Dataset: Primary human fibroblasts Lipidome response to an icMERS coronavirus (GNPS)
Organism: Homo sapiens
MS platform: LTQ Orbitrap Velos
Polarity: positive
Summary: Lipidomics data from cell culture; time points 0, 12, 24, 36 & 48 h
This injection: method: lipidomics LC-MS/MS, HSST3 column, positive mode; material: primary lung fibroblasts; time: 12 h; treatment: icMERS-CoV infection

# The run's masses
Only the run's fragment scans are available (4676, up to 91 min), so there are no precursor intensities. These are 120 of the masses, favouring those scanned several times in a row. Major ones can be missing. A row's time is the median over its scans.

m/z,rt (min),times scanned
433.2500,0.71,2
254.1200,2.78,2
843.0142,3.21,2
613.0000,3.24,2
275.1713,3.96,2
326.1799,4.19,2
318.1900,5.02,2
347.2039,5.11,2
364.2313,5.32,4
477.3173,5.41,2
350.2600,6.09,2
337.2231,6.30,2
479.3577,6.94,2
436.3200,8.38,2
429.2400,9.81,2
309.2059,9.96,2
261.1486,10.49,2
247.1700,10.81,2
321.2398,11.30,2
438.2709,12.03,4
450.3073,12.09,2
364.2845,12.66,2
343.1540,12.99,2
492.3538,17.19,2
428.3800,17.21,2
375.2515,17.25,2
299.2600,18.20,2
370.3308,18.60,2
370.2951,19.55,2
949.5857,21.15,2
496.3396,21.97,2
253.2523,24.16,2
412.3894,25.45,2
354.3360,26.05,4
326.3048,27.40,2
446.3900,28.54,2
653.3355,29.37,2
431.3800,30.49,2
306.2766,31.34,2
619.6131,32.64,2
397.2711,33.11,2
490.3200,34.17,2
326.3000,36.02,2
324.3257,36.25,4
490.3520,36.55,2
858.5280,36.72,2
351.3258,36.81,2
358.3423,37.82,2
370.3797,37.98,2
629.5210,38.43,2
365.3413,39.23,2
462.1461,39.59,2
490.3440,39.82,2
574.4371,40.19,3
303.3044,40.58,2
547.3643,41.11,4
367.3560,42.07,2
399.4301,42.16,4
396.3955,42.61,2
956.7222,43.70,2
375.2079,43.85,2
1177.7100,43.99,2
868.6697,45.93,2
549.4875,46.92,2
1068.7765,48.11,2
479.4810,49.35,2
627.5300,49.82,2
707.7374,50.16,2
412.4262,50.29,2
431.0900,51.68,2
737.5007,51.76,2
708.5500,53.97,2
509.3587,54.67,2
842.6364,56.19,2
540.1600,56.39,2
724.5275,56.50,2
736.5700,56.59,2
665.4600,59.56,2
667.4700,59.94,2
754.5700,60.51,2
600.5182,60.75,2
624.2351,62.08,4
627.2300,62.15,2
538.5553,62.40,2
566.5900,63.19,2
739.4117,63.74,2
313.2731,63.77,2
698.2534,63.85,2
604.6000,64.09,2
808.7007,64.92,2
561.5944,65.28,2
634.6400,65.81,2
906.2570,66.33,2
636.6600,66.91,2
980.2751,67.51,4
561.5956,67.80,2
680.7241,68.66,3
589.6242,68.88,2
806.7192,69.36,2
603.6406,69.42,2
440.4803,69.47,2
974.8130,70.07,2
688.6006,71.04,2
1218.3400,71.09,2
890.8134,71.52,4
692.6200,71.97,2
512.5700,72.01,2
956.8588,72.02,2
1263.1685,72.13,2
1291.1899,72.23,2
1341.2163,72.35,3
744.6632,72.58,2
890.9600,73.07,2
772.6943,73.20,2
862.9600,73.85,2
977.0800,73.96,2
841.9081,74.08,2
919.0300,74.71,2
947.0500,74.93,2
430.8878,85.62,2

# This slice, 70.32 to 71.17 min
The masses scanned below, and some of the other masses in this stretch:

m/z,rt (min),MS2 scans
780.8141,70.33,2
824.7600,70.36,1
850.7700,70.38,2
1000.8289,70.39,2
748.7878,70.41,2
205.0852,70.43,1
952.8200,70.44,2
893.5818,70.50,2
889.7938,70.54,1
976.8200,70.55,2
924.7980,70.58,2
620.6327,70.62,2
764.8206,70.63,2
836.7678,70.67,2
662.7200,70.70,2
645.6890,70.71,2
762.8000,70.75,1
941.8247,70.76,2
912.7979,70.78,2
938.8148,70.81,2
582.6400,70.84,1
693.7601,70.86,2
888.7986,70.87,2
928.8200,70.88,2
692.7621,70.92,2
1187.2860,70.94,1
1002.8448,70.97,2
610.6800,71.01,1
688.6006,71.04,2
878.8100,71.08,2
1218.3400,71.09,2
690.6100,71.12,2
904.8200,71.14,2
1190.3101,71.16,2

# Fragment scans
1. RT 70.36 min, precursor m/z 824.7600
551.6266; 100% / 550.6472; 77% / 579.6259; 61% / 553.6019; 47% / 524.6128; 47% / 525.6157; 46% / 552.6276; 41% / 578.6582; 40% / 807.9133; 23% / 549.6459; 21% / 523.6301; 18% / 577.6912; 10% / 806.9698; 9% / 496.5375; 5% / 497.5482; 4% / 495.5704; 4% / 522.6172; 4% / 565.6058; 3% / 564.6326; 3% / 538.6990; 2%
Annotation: Best ion formula, uncertain: C51H100NO6+. What was isolated is the M+2 isotope of that ion.

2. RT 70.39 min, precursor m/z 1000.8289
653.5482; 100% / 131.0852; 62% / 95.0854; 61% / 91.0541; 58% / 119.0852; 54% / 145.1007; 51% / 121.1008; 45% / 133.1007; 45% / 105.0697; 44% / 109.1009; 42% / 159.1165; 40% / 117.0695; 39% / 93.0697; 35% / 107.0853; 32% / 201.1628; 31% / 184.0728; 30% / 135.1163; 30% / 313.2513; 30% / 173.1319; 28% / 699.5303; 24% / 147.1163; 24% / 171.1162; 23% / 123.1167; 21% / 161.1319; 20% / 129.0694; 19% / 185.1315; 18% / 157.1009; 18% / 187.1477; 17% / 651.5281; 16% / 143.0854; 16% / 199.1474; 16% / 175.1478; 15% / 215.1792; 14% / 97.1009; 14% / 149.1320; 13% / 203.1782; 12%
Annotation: triacylglycerol; TG 62:10; C65H106O6; [M+NH4]+. Only the total of carbons and double bonds is known.
Peak formulas, by exact mass:
  91.0541 = C7H7+
  93.0697 = C7H9+
  95.0854 = C7H11+
  97.1009 = C7H13+
  105.0697 = C8H9+
  107.0853 = C8H11+
  109.1009 = C8H13+
  117.0695 = C9H9+
  119.0852 = C9H11+
  121.1008 = C9H13+
  123.1167 = C9H15+
  129.0694 = C10H9+
  131.0852 = C10H11+
  133.1007 = C10H13+
  135.1163 = C10H15+
  143.0854 = C11H11+
  145.1007 = C11H13+
  147.1163 = C11H15+
  149.1320 = C11H17+
  157.1009 = C12H13+
  159.1165 = C12H15+
  161.1319 = C12H17+
  171.1162 = C13H15+
  173.1319 = C13H17+
  175.1478 = C13H19+
  185.1315 = C14H17+
  187.1477 = C14H19+
  199.1474 = C15H19+
  201.1628 = C15H21+
  203.1782 = C15H23+
  215.1792 = C16H23+
  313.2513 = C22H33O+
  653.5482 = C43H73O4+
  699.5303 = C47H71O4+

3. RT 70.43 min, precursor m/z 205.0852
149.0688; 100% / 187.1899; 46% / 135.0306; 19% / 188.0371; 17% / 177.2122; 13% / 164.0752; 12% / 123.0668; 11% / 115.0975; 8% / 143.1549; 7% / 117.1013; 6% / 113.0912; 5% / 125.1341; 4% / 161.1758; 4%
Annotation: Fragments with one fitting formula: 117.1013 C5H13N2O+. No formula scored well. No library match.

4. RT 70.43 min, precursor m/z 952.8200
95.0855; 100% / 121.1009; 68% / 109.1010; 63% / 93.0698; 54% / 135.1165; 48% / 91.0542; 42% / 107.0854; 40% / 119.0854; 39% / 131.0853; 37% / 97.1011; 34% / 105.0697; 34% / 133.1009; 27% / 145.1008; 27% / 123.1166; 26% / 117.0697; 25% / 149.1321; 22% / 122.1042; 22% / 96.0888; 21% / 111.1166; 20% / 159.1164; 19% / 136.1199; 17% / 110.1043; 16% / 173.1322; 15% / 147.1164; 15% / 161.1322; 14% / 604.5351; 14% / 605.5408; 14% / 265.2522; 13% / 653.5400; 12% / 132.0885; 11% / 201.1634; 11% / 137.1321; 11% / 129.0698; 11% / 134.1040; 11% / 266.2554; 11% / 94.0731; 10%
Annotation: Best ion formula, uncertain: C61H108NO6+.

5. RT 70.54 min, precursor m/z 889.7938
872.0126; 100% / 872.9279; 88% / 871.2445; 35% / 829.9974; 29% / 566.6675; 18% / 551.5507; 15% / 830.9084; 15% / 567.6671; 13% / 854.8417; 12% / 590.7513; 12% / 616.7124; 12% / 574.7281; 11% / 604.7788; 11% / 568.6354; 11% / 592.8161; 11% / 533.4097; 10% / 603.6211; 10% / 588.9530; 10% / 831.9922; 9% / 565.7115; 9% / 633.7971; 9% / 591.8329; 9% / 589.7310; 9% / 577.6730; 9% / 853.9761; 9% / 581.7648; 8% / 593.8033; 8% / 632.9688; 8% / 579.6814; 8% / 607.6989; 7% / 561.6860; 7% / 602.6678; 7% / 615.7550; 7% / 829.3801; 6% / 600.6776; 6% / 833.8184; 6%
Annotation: Best ion formula, uncertain: C55H105N2O6+. This ion alone may not settle the call.

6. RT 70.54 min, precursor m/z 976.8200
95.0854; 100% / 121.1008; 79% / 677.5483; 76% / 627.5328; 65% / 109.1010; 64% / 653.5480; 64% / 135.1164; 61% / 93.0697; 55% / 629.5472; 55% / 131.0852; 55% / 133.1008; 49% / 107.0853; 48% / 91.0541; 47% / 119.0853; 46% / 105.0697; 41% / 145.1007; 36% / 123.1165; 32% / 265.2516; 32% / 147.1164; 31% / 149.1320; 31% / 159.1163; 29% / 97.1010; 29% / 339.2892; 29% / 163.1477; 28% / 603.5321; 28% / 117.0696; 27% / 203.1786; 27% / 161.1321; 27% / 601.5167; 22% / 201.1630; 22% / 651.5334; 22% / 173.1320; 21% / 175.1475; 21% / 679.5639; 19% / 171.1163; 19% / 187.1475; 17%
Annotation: Fragments with one fitting formula: 173.1320 C13H17+, 171.1163 C13H15+, 163.1477 C12H19+, 161.1321 C12H17+, 159.1163 C12H15+, 149.1320 C11H17+, 147.1164 C11H15+, 145.1007 C11H13+, 135.1164 C10H15+, 133.1008 C10H13+, 131.0852 C10H11+, 123.1165 C9H15+, 121.1008 C9H13+, 119.0853 C9H11+, 117.0696 C9H9+, 109.1010 C8H13+, 107.0853 C8H11+, 105.0697 C8H9+, 97.1010 C7H13+, 95.0854 C7H11+, 93.0697 C7H9+, 91.0541 C7H7+. No formula scored well. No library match.

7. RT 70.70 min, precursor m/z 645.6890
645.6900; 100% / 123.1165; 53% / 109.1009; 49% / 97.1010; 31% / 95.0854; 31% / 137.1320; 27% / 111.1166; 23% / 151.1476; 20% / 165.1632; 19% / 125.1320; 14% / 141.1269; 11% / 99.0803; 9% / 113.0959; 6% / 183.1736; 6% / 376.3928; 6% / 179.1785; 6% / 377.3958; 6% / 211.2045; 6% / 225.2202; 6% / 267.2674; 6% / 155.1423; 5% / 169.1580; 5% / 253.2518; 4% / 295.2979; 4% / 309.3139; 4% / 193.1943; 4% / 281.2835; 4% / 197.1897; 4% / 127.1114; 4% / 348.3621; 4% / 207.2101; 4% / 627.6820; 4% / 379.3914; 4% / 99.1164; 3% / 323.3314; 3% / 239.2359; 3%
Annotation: Formula candidates: C45H89O+, score 0.76. If right, neutral C45H88O, [M+H]+. Assuming C45H89O+: assigned product ions: 627.6820 C45H87+, 379.3914 C26H51O+, 323.3314 C22H43O+, 309.3139 C21H41O+, 295.2979 C20H39O+, 281.2835 C19H37O+, 267.2674 C18H35O+, 253.2518 C17H33O+, 239.2359 C16H31O+, 225.2202 C15H29O+, 211.2045 C14H27O+, 207.2101 C15H27+, 197.1897 C13H25O+, 193.1943 C14H25+, 183.1736 C12H23O+, 179.1785 C13H23+, 169.1580 C11H21O+, 165.1632 C12H21+, 155.1423 C10H19O+, 151.1476 C11H19+, 141.1269 C9H17O+, 137.1320 C10H17+, 127.1114 C8H15O+, 125.1320 C9H17+, 123.1165 C9H15+, 113.0959 C7H13O+, 111.1166 C8H15+, 109.1009 C8H13+, 99.1164 C7H15+, 99.0803 C6H11O+, 97.1010 C7H13+, 95.0854 C7H11+. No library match.

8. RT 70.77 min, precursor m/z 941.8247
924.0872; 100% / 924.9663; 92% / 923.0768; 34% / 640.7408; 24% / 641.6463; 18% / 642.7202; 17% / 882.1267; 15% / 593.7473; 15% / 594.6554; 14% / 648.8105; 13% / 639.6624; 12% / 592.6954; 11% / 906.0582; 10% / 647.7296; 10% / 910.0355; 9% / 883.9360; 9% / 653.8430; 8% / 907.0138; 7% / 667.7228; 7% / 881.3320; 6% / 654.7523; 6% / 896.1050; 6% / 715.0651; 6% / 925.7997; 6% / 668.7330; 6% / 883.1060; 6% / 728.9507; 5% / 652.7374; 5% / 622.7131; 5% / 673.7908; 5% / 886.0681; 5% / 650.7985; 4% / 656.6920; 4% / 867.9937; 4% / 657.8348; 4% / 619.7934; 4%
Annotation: Best ion formula, uncertain: C59H109N2O6+. This ion alone may not settle the call.

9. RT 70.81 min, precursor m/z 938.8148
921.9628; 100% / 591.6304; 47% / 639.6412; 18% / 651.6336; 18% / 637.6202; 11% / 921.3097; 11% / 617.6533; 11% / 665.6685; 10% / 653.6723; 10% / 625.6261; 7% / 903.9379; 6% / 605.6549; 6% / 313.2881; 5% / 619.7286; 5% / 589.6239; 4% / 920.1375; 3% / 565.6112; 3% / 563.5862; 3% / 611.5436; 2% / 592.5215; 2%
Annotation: Best ion formula, uncertain: C60H108NO6+.

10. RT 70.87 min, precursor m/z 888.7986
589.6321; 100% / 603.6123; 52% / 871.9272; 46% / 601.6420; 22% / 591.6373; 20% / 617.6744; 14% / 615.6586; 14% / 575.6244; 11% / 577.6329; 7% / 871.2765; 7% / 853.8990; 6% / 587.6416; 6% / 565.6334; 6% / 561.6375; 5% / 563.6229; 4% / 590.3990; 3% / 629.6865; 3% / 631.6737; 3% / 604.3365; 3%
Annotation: Composition C56H106NO6+; not identified further. A better scan would help confirm this.

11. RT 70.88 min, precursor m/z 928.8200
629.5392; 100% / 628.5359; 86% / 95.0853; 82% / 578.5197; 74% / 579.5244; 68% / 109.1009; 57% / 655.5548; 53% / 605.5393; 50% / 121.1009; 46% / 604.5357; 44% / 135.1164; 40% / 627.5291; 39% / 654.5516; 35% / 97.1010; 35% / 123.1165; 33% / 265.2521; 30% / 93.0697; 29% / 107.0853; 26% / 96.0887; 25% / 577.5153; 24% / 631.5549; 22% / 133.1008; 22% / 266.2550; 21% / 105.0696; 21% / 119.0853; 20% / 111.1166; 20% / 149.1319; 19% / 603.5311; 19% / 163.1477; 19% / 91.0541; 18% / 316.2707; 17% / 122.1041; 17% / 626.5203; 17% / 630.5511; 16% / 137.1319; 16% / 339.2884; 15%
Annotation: Best ion formula, uncertain: C59H108NO6+. What was isolated is the M+2 isotope of that ion. (p = 0.59)

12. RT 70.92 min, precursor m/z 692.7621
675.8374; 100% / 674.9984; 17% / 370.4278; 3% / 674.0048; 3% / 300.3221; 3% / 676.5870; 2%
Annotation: Reads as inorganic or metal-containing ion. A better scan would help confirm this. (p = 0.77)

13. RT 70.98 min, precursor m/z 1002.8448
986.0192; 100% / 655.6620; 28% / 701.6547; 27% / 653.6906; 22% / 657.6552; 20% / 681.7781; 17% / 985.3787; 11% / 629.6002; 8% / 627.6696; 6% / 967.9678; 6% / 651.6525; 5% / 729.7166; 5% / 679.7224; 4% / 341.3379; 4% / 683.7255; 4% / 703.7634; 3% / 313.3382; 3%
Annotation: Best ion formula, uncertain: C65H112NO6+.

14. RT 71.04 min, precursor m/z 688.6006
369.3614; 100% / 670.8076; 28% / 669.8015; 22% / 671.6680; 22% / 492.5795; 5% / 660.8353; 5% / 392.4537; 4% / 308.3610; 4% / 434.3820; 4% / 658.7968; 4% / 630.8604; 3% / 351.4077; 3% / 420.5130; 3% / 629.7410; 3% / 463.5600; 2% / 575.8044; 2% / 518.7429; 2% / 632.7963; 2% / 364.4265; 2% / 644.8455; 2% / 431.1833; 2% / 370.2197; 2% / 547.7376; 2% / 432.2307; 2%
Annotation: Best ion formula, uncertain: C47H78NO2+. (p = 0.58)

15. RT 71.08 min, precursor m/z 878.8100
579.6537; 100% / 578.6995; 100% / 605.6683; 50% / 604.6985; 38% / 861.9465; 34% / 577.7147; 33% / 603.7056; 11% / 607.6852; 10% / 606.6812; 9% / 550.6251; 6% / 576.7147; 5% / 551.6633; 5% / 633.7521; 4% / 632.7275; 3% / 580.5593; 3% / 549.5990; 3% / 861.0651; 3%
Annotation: Best ion formula, uncertain: C55H106NO6+. What was isolated is the M+2 isotope of that ion.

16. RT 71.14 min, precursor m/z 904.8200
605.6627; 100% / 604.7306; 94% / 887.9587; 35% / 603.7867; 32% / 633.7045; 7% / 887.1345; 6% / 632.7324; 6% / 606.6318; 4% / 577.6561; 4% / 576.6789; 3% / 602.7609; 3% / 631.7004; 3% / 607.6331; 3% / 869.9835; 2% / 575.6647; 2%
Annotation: Best ion formula, uncertain: C57H108NO6+. What was isolated is the M+2 isotope of that ion.

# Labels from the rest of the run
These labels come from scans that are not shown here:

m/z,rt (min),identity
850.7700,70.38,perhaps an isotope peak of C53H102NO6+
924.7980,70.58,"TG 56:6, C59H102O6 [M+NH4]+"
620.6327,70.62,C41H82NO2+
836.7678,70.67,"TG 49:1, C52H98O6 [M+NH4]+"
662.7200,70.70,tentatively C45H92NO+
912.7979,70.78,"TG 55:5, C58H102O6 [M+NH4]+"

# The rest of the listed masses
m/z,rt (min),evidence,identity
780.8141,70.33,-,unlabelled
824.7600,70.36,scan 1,perhaps an isotope peak of C51H100NO6+
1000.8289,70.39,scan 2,"TG 62:10, C65H106O6 [M+NH4]+"
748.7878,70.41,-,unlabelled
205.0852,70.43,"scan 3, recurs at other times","unlabelled (perhaps background, or a peak's tail)"
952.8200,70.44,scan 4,perhaps an isotope peak of C61H108NO6+
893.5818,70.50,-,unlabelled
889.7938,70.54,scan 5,tentatively C55H105N2O6+
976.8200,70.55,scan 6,unlabelled
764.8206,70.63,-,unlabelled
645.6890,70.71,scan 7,unlabelled
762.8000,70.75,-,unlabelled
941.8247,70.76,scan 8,tentatively C59H109N2O6+
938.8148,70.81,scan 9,tentatively C60H108NO6+
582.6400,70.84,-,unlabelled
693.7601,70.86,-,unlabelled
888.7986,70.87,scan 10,probably C56H106NO6+
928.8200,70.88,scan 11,perhaps an isotope peak of C59H108NO6+
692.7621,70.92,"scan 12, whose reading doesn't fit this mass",unlabelled
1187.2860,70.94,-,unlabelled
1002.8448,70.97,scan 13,tentatively C65H112NO6+
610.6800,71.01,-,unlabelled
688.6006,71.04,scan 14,tentatively C47H78NO2+
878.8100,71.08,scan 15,perhaps an isotope peak of C55H106NO6+
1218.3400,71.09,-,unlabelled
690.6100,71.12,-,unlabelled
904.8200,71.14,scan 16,perhaps an isotope peak of C57H108NO6+
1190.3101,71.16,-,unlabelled